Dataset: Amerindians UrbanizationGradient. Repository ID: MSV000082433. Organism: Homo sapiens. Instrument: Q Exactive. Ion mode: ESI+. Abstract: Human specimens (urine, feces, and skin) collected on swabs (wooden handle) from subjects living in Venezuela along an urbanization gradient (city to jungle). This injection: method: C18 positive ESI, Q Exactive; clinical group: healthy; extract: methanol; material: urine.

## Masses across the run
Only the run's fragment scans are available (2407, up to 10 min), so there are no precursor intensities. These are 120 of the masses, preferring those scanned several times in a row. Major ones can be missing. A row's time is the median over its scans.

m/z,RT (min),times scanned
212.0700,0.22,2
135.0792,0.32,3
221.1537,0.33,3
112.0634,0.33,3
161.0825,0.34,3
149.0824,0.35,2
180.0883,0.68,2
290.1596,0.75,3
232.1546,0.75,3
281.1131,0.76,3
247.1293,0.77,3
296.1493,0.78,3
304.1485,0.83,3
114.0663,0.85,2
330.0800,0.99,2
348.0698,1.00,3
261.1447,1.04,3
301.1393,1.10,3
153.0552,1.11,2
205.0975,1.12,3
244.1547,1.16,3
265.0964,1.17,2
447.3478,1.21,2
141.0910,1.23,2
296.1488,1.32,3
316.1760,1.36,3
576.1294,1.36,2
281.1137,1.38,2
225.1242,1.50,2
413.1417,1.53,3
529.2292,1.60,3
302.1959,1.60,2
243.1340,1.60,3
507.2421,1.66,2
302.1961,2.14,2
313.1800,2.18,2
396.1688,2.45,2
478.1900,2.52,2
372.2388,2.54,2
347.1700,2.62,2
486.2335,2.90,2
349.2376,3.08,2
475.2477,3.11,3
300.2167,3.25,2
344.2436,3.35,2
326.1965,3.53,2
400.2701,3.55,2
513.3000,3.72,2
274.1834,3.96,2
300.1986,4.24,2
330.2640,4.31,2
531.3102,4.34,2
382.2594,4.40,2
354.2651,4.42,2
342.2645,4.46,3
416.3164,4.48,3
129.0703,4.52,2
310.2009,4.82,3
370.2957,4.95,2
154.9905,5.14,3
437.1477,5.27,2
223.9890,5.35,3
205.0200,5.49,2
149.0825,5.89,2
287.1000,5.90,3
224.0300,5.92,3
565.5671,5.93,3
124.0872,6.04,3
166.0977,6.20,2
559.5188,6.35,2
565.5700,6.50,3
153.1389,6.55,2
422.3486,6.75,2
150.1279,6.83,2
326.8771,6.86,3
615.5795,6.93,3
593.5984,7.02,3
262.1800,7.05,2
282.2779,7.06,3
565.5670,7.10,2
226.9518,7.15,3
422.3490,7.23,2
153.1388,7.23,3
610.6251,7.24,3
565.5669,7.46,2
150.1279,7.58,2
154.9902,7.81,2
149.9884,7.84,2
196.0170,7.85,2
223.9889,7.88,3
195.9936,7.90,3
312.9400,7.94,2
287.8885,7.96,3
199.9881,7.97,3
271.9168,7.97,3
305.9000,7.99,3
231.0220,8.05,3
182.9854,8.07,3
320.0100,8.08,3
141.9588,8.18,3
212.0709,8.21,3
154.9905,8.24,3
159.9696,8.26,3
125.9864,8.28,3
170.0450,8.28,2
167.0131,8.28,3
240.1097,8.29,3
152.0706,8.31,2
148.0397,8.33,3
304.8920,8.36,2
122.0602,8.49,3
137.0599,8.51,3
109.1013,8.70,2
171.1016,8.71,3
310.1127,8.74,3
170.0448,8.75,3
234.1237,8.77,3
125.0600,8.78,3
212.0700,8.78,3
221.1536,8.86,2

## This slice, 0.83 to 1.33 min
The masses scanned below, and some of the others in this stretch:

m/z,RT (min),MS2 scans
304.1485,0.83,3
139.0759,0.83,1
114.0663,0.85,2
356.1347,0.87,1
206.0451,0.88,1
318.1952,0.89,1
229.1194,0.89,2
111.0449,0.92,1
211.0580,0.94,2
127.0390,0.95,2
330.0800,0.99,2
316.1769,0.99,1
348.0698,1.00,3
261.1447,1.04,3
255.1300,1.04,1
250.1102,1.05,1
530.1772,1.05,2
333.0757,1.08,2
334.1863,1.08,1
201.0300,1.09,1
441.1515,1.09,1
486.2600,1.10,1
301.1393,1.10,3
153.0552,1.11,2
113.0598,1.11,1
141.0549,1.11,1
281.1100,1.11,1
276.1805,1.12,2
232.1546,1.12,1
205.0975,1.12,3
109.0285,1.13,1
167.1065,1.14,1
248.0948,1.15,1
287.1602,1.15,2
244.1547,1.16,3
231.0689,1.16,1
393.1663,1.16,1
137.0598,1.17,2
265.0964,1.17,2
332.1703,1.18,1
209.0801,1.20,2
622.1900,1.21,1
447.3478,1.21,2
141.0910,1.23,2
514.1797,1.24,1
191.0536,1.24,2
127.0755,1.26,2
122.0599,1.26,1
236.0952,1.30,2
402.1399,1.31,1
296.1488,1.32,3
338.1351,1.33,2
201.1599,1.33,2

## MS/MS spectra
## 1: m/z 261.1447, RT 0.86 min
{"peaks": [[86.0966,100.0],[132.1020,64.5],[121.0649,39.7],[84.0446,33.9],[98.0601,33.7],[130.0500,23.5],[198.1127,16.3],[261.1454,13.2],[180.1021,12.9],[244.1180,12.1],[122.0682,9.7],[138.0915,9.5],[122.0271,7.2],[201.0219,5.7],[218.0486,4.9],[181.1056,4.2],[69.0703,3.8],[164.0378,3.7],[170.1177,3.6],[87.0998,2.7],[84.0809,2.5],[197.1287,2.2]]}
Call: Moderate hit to gamma-Glutamylleucine, CC(C)CC(N=C(O)CCC(N)C(=O)O)C(=O)O; C11H20N2O5 as [M+H]+. The formula is firmer than the structure. Compound class: Carboxylic acids and derivatives.
Fragment ions:
- m/z 84.0446 C4H6NO+
- m/z 86.0966 C5H12N+
- m/z 130.0500 C5H8NO3+
- m/z 132.1020 C6H14NO2+
- m/z 170.1177 C9H16NO2+
- m/z 198.1127 C10H16NO3+
- m/z 244.1180 C11H18NO5+
- m/z 261.1454 C11H21N2O5+ precursor

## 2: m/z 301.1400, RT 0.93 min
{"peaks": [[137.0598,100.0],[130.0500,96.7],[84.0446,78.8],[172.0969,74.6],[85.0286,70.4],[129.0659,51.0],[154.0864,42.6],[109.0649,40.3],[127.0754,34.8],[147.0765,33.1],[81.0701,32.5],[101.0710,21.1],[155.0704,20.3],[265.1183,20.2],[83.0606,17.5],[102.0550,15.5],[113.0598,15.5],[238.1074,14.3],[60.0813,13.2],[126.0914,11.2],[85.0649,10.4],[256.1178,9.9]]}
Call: Ion C13H21N2O6+, likely [M+H]+ of C13H20N2O6; structure open. (p = 0.94). Likely class: Carboxylic acids and derivatives.
Fragment ions:
- m/z 60.0813 C3H10N+
- m/z 81.0701 C6H9+
- m/z 83.0606 C4H7N2+
- m/z 84.0446 C4H6NO+
- m/z 85.0286 C4H5O2+
- m/z 85.0649 C5H9O+
- m/z 101.0710 C4H9N2O+
- m/z 102.0550 C4H8NO2+
- m/z 109.0649 C7H9O+
- m/z 113.0598 C6H9O2+
- m/z 126.0914 C7H12NO+
- m/z 127.0754 C7H11O2+
- m/z 129.0659 C5H9N2O2+
- m/z 130.0500 C5H8NO3+
- m/z 137.0598 C8H9O2+
- m/z 147.0765 C5H11N2O3+
- m/z 154.0864 C8H12NO2+
- m/z 155.0704 C8H11O3+
- m/z 172.0969 C8H14NO3+
- m/z 238.1074 C12H16NO4+
- m/z 256.1178 C12H18NO5+
- m/z 265.1183 C13H17N2O4+

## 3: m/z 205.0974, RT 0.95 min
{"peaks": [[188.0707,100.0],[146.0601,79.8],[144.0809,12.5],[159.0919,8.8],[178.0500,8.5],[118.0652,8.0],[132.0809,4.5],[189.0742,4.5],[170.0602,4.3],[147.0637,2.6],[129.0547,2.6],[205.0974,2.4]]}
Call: [M+H]+, C11H12N2O2, NC(Cc1c[nH]c2ccccc12)C(=O)O, Tryptophan [level 2] Ambiguous: O=C(O)CNCc1c[nH]c2ccccc12 fits too. Belongs to Organoheterocyclic compounds / Indoles and derivatives.
Fragment ions:
- m/z 118.0652 C8H8N+
- m/z 132.0809 C9H10N+
- m/z 144.0809 C10H10N+
- m/z 146.0601 C9H8NO+
- m/z 159.0919 C10H11N2+
- m/z 170.0602 C11H8NO+
- m/z 188.0707 C11H10NO2+
- m/z 205.0974 C11H13N2O2+ precursor

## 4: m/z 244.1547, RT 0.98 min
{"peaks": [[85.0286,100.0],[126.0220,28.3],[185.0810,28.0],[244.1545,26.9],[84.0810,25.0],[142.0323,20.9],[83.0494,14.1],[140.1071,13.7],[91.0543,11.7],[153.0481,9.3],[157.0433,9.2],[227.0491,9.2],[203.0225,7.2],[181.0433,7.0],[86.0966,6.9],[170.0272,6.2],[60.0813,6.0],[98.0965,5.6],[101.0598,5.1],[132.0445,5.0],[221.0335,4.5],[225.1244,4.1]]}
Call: Fragments are those of a acylcarnitine. Mass fits CAR 5:1, C12H21NO4, as [M+H]+.
Fragment ions:
- m/z 60.0813 C3H10N+
- m/z 83.0494 C5H7O+
- m/z 84.0810 C5H10N+
- m/z 85.0286 C4H5O2+
- m/z 86.0966 C5H12N+
- m/z 91.0543 C7H7+
- m/z 98.0965 C6H12N+
- m/z 101.0598 C5H9O2+
- m/z 132.0445 C8H6NO+
- m/z 140.1071 C8H14NO+
- m/z 185.0810 C9H13O4+
- m/z 244.1545 C12H22NO4+ precursor

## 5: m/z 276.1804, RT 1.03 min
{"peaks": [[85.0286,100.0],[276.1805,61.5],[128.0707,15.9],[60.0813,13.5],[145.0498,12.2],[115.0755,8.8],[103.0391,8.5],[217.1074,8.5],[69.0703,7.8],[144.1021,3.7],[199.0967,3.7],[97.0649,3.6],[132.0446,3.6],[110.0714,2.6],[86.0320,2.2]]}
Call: acylcarnitine; CAR 6:0;O; C13H25NO5; [M+H]+.
Fragment ions:
- m/z 60.0813 C3H10N+
- m/z 69.0703 C5H9+
- m/z 85.0286 C4H5O2+
- m/z 103.0391 C4H7O3+
- m/z 115.0755 C6H11O2+
- m/z 128.0707 C6H10NO2+
- m/z 145.0498 C6H9O4+
- m/z 217.1074 C10H17O5+
- m/z 276.1805 C13H26NO5+ precursor

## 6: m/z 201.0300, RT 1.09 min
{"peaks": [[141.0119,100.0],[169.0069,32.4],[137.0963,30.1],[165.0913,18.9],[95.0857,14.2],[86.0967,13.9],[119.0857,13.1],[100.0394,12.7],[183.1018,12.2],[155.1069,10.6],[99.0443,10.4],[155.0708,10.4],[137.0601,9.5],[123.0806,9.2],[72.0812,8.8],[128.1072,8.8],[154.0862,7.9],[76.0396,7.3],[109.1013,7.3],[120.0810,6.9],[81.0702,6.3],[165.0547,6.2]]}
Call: Small ions: 99.0443 C5H7O2+, 81.0702 C6H9+.

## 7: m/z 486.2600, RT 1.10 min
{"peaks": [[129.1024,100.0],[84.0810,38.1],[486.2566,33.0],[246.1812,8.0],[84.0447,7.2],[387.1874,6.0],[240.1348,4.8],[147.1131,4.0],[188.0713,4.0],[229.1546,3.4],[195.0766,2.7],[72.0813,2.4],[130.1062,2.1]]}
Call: Ion formula C21H36N5O8+; adduct and structure open. (p = 0.91).
Fragment ions:
- m/z 84.0447 C4H6NO+
- m/z 84.0810 C5H10N+
- m/z 129.1024 C6H13N2O+
- m/z 240.1348 C11H18N3O3+
- m/z 246.1812 C11H24N3O3+
- m/z 387.1874 C16H27N4O7+
- m/z 486.2566 C21H36N5O8+ precursor

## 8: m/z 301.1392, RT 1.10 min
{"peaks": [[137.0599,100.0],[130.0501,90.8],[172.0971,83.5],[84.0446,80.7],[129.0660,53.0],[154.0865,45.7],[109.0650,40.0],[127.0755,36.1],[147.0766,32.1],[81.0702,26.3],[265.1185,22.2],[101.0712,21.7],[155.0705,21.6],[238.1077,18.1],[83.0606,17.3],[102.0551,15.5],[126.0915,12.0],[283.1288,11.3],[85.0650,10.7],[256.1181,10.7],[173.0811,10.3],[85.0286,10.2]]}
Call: Ion C13H21N2O6+, likely [M+H]+ of C13H20N2O6; structure open. (p = 0.94). Likely class: Carboxylic acids and derivatives.
Fragment ions:
- m/z 81.0702 C6H9+
- m/z 83.0606 C4H7N2+
- m/z 84.0446 C4H6NO+
- m/z 85.0286 C4H5O2+
- m/z 85.0650 C5H9O+
- m/z 101.0712 C4H9N2O+
- m/z 102.0551 C4H8NO2+
- m/z 109.0650 C7H9O+
- m/z 126.0915 C7H12NO+
- m/z 127.0755 C7H11O2+
- m/z 129.0660 C5H9N2O2+
- m/z 130.0501 C5H8NO3+
- m/z 137.0599 C8H9O2+
- m/z 147.0766 C5H11N2O3+
- m/z 154.0865 C8H12NO2+
- m/z 155.0705 C8H11O3+
- m/z 172.0971 C8H14NO3+
- m/z 173.0811 C8H13O4+
- m/z 238.1077 C12H16NO4+
- m/z 256.1181 C12H18NO5+
- m/z 265.1185 C13H17N2O4+
- m/z 283.1288 C13H19N2O5+

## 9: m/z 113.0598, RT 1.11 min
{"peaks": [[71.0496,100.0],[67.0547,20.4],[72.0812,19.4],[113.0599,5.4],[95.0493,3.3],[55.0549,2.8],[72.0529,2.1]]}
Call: Ion C6H9O2+, likely [M+H]+ of C6H8O2; structure open. (p = 0.76).
Fragment ions:
- m/z 67.0547 C5H7+
- m/z 71.0496 C4H7O+
- m/z 113.0599 C6H9O2+ precursor

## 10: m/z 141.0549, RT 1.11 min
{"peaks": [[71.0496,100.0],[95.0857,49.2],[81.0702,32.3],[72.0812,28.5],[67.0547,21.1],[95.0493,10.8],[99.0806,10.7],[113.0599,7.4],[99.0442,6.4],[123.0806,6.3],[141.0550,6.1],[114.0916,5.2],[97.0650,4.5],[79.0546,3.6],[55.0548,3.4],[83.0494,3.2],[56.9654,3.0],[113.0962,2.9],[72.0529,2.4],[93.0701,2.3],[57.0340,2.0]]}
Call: Ion C7H9O3+, likely [M+H]+ of C7H8O3; structure open. (p = 0.75).
Fragment ions:
- m/z 67.0547 C5H7+
- m/z 71.0496 C4H7O+
- m/z 95.0493 C6H7O+
- m/z 97.0650 C6H9O+
- m/z 99.0442 C5H7O2+
- m/z 113.0599 C6H9O2+
- m/z 141.0550 C7H9O3+ precursor

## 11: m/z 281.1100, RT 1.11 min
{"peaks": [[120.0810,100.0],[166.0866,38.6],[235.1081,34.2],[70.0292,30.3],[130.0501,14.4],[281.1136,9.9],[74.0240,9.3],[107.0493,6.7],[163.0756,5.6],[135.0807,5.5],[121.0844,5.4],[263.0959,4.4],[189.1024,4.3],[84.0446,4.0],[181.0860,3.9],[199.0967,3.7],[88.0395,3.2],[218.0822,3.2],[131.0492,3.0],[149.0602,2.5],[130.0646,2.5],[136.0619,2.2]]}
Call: Small ions: 130.0501 C5H8NO3+, 120.0810 C8H10N+, 107.0493 C7H7O+, 74.0240 C2H4NO2+, 70.0292 C3H4NO+. Often a marker: 120.0810 (phenylalanine immonium); isomers are possible.

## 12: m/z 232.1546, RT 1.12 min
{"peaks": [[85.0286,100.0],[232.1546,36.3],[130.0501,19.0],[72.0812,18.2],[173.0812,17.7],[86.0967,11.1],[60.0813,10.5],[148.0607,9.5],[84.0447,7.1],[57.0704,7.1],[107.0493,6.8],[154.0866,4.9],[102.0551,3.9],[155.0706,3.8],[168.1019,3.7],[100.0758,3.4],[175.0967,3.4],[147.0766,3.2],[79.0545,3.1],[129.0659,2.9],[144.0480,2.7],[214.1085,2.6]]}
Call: Fragments are those of a acylcarnitine. Mass fits CAR 4:0, C11H21NO4, as [M+H]+.
Fragment ions:
- m/z 57.0704 C4H9+
- m/z 60.0813 C3H10N+
- m/z 72.0812 C4H10N+
- m/z 84.0447 C4H6NO+
- m/z 85.0286 C4H5O2+
- m/z 86.0967 C5H12N+
- m/z 107.0493 C7H7O+
- m/z 130.0501 C5H8NO3+
- m/z 148.0607 C5H10NO4+
- m/z 154.0866 C8H12NO2+
- m/z 173.0812 C8H13O4+
- m/z 232.1546 C11H22NO4+ precursor

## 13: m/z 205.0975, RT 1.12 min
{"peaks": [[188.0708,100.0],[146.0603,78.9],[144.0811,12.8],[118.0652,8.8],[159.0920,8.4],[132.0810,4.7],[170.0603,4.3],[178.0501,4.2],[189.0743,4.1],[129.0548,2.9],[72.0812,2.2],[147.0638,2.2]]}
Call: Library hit: Tryptophan; C11H12N2O2; [M+H]+; NC(Cc1c[nH]c2ccccc12)C(=O)O. The isomer O=C(O)CNCc1c[nH]c2ccccc12 fits about as well. Class: Organoheterocyclic compounds / Indoles and derivatives.
Fragment ions:
- m/z 118.0652 C8H8N+
- m/z 132.0810 C9H10N+
- m/z 144.0811 C10H10N+
- m/z 146.0603 C9H8NO+
- m/z 159.0920 C10H11N2+
- m/z 170.0603 C11H8NO+
- m/z 188.0708 C11H10NO2+

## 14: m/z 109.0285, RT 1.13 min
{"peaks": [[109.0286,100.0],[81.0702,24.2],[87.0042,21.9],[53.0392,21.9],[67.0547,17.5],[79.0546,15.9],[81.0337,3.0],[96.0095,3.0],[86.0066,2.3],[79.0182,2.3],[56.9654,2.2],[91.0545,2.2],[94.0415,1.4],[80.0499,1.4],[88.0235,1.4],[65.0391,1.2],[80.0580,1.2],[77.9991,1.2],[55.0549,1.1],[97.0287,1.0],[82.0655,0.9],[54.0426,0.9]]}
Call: Ion formula C6H5O2+; adduct and structure open.

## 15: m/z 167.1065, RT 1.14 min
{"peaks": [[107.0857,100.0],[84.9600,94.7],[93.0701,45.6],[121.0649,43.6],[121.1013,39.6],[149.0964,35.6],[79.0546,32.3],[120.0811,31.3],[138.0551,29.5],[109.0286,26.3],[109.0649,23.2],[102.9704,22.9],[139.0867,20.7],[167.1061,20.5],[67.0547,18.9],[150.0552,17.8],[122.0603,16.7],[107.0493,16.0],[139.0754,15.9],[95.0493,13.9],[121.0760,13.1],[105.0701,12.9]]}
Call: Losses from the precursor: H2O to 149.0964, CH2O2 to 121.1013, C2H6O to 121.0649, C2H4O2 to 107.0857. Small ions: 149.0964 C10H13O+, 122.0603 C7H8NO+, 121.1013 C9H13+, 121.0760 C7H9N2+, 120.0811 C8H10N+, 109.0649 C7H9O+, 109.0286 C6H5O2+, 107.0857 C8H11+, 107.0493 C7H7O+, 105.0701 C8H9+, 95.0493 C6H7O+, 93.0701 C7H9+, 79.0546 C6H7+, 67.0547 C5H7+. Often a marker: 120.0811 (phenylalanine immonium); isomers are possible.

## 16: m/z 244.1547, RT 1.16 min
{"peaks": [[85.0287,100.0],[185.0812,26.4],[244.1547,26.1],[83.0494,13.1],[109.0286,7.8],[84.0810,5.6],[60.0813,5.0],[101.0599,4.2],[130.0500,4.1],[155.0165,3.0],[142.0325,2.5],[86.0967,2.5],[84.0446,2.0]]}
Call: Ion formula C12H22NO4+; adduct and structure open. (p = 1.00). Likely class: Fatty Acyls.
Fragment ions:
- m/z 60.0813 C3H10N+
- m/z 83.0494 C5H7O+
- m/z 84.0810 C5H10N+
- m/z 85.0287 C4H5O2+
- m/z 101.0599 C5H9O2+
- m/z 109.0286 C6H5O2+
- m/z 130.0500 C5H8NO3+
- m/z 185.0812 C9H13O4+
- m/z 244.1547 C12H22NO4+ precursor

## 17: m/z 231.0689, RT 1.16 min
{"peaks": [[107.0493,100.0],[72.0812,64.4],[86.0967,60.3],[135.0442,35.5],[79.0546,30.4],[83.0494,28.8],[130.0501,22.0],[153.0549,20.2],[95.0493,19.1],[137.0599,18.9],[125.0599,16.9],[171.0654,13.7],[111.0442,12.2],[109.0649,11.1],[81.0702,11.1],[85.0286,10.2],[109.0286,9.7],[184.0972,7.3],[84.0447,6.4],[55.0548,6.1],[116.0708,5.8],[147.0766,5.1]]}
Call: Small ions: 153.0549 C8H9O3+, 125.0599 C7H9O2+, 111.0442 C6H7O2+, 109.0649 C7H9O+, 109.0286 C6H5O2+, 107.0493 C7H7O+, 95.0493 C6H7O+, 85.0286 C4H5O2+, 83.0494 C5H7O+, 81.0702 C6H9+, 79.0546 C6H7+, 55.0548 C4H7+.

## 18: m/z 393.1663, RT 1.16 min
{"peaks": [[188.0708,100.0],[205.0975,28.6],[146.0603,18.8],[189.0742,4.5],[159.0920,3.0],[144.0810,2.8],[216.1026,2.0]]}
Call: Formula candidates: C19H25N2O7+, score 0.75. If right, neutral C19H24N2O7, [M+H]+. If C19H25N2O7+: fragments: 205.0975 C11H13N2O2+, 188.0708 C11H10NO2+, 146.0603 C9H8NO+.

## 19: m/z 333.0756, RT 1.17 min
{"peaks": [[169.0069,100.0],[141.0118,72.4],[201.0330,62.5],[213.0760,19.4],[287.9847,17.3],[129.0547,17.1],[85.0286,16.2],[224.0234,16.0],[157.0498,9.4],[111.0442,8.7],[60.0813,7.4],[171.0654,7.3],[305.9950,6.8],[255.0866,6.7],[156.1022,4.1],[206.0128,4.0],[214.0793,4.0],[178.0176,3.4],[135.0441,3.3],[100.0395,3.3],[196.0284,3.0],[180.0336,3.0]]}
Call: [M+H]+ of C12H16N2O7S, probably COC(=O)Cc1cn(C2OC(CO)C(O)C2O)c(=S)[nH]c1=O. (p = 0.72). Likely class: Pyrimidine nucleosides.
Fragment ions:
- m/z 60.0813 C3H10N+
- m/z 85.0286 C4H5O2+
- m/z 111.0442 C6H7O2+
- m/z 129.0547 C6H9O3+
- m/z 141.0118 C5H5N2OS+
- m/z 156.1022 C8H14NO2+
- m/z 157.0498 C7H9O4+
- m/z 169.0069 C6H5N2O2S+
- m/z 171.0654 C8H11O4+
- m/z 201.0330 C7H9N2O3S+ from *n1cc(CC(=O)OC)c(=O)[nH]c1=S
- m/z 213.0760 C10H13O5+
- m/z 224.0234 C6H10NO6S+
- m/z 255.0866 C12H15O6+
Candidates, with the chance of each:
- COC(=O)Cc1cn(C2OC(CO)C(O)C2O)c(=S)[nH]c1=O as [M+H]+ (72%)
- COC(=O)CSc1[nH]c(=O)cc[n+]1C1OC(CO)C(O)C1O as [M+H]+ (4%)
- other (24%)

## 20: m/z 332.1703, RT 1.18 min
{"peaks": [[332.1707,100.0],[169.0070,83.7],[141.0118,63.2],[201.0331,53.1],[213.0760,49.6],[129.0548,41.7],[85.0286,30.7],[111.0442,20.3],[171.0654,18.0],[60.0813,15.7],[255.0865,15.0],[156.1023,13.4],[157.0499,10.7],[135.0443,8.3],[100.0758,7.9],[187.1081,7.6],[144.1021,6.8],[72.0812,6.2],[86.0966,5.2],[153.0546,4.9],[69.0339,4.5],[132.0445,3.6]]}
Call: Ion formula probably C15H26NO7+. (p = 0.51).
Fragment ions:
- m/z 60.0813 C3H10N+
- m/z 69.0339 C4H5O+
- m/z 72.0812 C4H10N+
- m/z 85.0286 C4H5O2+
- m/z 86.0966 C5H12N+
- m/z 100.0758 C5H10NO+
- m/z 111.0442 C6H7O2+
- m/z 129.0548 C6H9O3+
- m/z 132.0445 C8H6NO+
- m/z 135.0443 C8H7O2+
- m/z 144.1021 C7H14NO2+
- m/z 153.0546 C8H9O3+
- m/z 156.1023 C8H14NO2+
- m/z 157.0499 C7H9O4+
- m/z 171.0654 C8H11O4+
- m/z 213.0760 C10H13O5+
- m/z 255.0865 C12H15O6+
- m/z 332.1707 C15H26NO7+ precursor

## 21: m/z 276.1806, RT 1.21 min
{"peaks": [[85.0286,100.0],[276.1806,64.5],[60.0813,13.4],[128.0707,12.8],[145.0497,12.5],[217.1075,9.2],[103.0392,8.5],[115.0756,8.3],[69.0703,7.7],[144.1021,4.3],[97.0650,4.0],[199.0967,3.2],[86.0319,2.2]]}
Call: acylcarnitine; CAR 6:0;O; C13H25NO5; [M+H]+. Only the carbons, unsaturation and extra oxygens of the chain are known.
Fragment ions:
- m/z 60.0813 C3H10N+
- m/z 69.0703 C5H9+
- m/z 85.0286 C4H5O2+
- m/z 97.0650 C6H9O+
- m/z 103.0392 C4H7O3+
- m/z 115.0756 C6H11O2+
- m/z 128.0707 C6H10NO2+
- m/z 144.1021 C7H14NO2+
- m/z 145.0497 C6H9O4+
- m/z 217.1075 C10H17O5+
- m/z 276.1806 C13H26NO5+ precursor

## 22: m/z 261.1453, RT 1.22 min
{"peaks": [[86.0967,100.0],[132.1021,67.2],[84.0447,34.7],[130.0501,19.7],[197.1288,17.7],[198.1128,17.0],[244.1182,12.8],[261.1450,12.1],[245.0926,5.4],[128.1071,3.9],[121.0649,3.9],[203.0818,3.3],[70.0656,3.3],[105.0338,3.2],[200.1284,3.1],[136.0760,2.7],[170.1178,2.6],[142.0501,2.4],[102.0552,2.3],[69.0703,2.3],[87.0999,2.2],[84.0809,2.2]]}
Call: gamma-Glutamylleucine, C11H20N2O5, [M+H]+, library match (level 2). SMILES CC(C)CC(N=C(O)CCC(N)C(=O)O)C(=O)O Regioisomers cannot be ruled out by MS2. (Organic acids and derivatives > Carboxylic acids and derivatives).
Fragment ions:
- m/z 84.0447 C4H6NO+
- m/z 86.0967 C5H12N+
- m/z 102.0552 C4H8NO2+
- m/z 130.0501 C5H8NO3+
- m/z 132.1021 C6H14NO2+
- m/z 142.0501 C6H8NO3+
- m/z 170.1178 C9H16NO2+
- m/z 198.1128 C10H16NO3+
- m/z 244.1182 C11H18NO5+
- m/z 261.1450 C11H21N2O5+ precursor

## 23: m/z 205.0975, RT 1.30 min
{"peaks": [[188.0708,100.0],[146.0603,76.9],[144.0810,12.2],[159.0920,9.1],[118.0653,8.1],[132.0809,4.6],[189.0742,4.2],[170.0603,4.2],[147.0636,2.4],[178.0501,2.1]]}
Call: C11H12N2O2, seen as [M+H]+. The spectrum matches Tryptophan, [nH]1cc(CC(N)C(=O)O)c2ccccc12 (MSI level 2). The spectrum does not separate it from O=C(O)CNCc1c[nH]c2ccccc12. Belongs to Organoheterocyclic compounds / Indoles and derivatives.
Fragment ions:
- m/z 118.0653 C8H8N+
- m/z 132.0809 C9H10N+
- m/z 144.0810 C10H10N+
- m/z 146.0603 C9H8NO+
- m/z 159.0920 C10H11N2+
- m/z 170.0603 C11H8NO+
- m/z 188.0708 C11H10NO2+

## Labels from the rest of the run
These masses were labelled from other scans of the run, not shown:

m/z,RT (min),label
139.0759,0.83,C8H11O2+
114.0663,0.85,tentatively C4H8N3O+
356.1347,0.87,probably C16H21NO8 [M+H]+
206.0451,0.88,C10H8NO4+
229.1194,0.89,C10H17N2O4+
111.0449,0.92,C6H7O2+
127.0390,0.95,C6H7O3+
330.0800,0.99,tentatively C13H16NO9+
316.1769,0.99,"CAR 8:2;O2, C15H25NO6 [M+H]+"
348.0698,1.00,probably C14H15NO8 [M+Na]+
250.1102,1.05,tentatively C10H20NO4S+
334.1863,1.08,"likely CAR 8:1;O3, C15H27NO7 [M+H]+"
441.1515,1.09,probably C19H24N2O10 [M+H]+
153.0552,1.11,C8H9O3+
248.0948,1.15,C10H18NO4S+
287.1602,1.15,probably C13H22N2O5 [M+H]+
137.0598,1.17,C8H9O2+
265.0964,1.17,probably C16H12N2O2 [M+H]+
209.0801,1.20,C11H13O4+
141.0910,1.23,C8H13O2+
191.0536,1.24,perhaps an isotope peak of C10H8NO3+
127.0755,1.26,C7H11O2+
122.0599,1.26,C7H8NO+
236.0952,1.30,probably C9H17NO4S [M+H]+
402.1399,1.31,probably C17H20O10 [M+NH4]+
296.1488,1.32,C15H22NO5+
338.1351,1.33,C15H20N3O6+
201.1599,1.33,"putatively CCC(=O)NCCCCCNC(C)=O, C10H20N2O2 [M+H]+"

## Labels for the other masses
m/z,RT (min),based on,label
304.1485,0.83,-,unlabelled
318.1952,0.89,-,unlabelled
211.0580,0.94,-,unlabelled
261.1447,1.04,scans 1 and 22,"putatively gamma-Glutamylleucine or an isomer, C11H20N2O5 [M+H]+"
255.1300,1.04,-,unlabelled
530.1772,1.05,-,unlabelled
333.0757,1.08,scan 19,"likely COC(=O)Cc1cn(C2OC(CO)C(O)C2O)c(=S)[nH]c1=O, C12H16N2O7S [M+H]+"
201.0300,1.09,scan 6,unlabelled
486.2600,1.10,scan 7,C21H36N5O8+
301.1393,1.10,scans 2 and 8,probably C13H20N2O6 [M+H]+
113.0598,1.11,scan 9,probably C6H8O2 [M+H]+
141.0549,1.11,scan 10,probably C7H8O3 [M+H]+
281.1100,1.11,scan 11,unlabelled
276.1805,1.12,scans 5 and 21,"CAR 6:0;O, C13H25NO5 [M+H]+"
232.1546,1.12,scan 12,"CAR 4:0, C11H21NO4 [M+H]+"
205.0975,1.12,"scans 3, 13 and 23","putatively Tryptophan or an isomer, C11H12N2O2 [M+H]+"
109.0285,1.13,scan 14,probably C6H5O2+
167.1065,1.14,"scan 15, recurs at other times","unlabelled (perhaps background, or a peak's tail)"
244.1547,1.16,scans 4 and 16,"CAR 5:1, C12H21NO4 [M+H]+"
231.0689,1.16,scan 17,unlabelled
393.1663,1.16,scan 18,unlabelled
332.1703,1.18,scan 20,tentatively C15H26NO7+
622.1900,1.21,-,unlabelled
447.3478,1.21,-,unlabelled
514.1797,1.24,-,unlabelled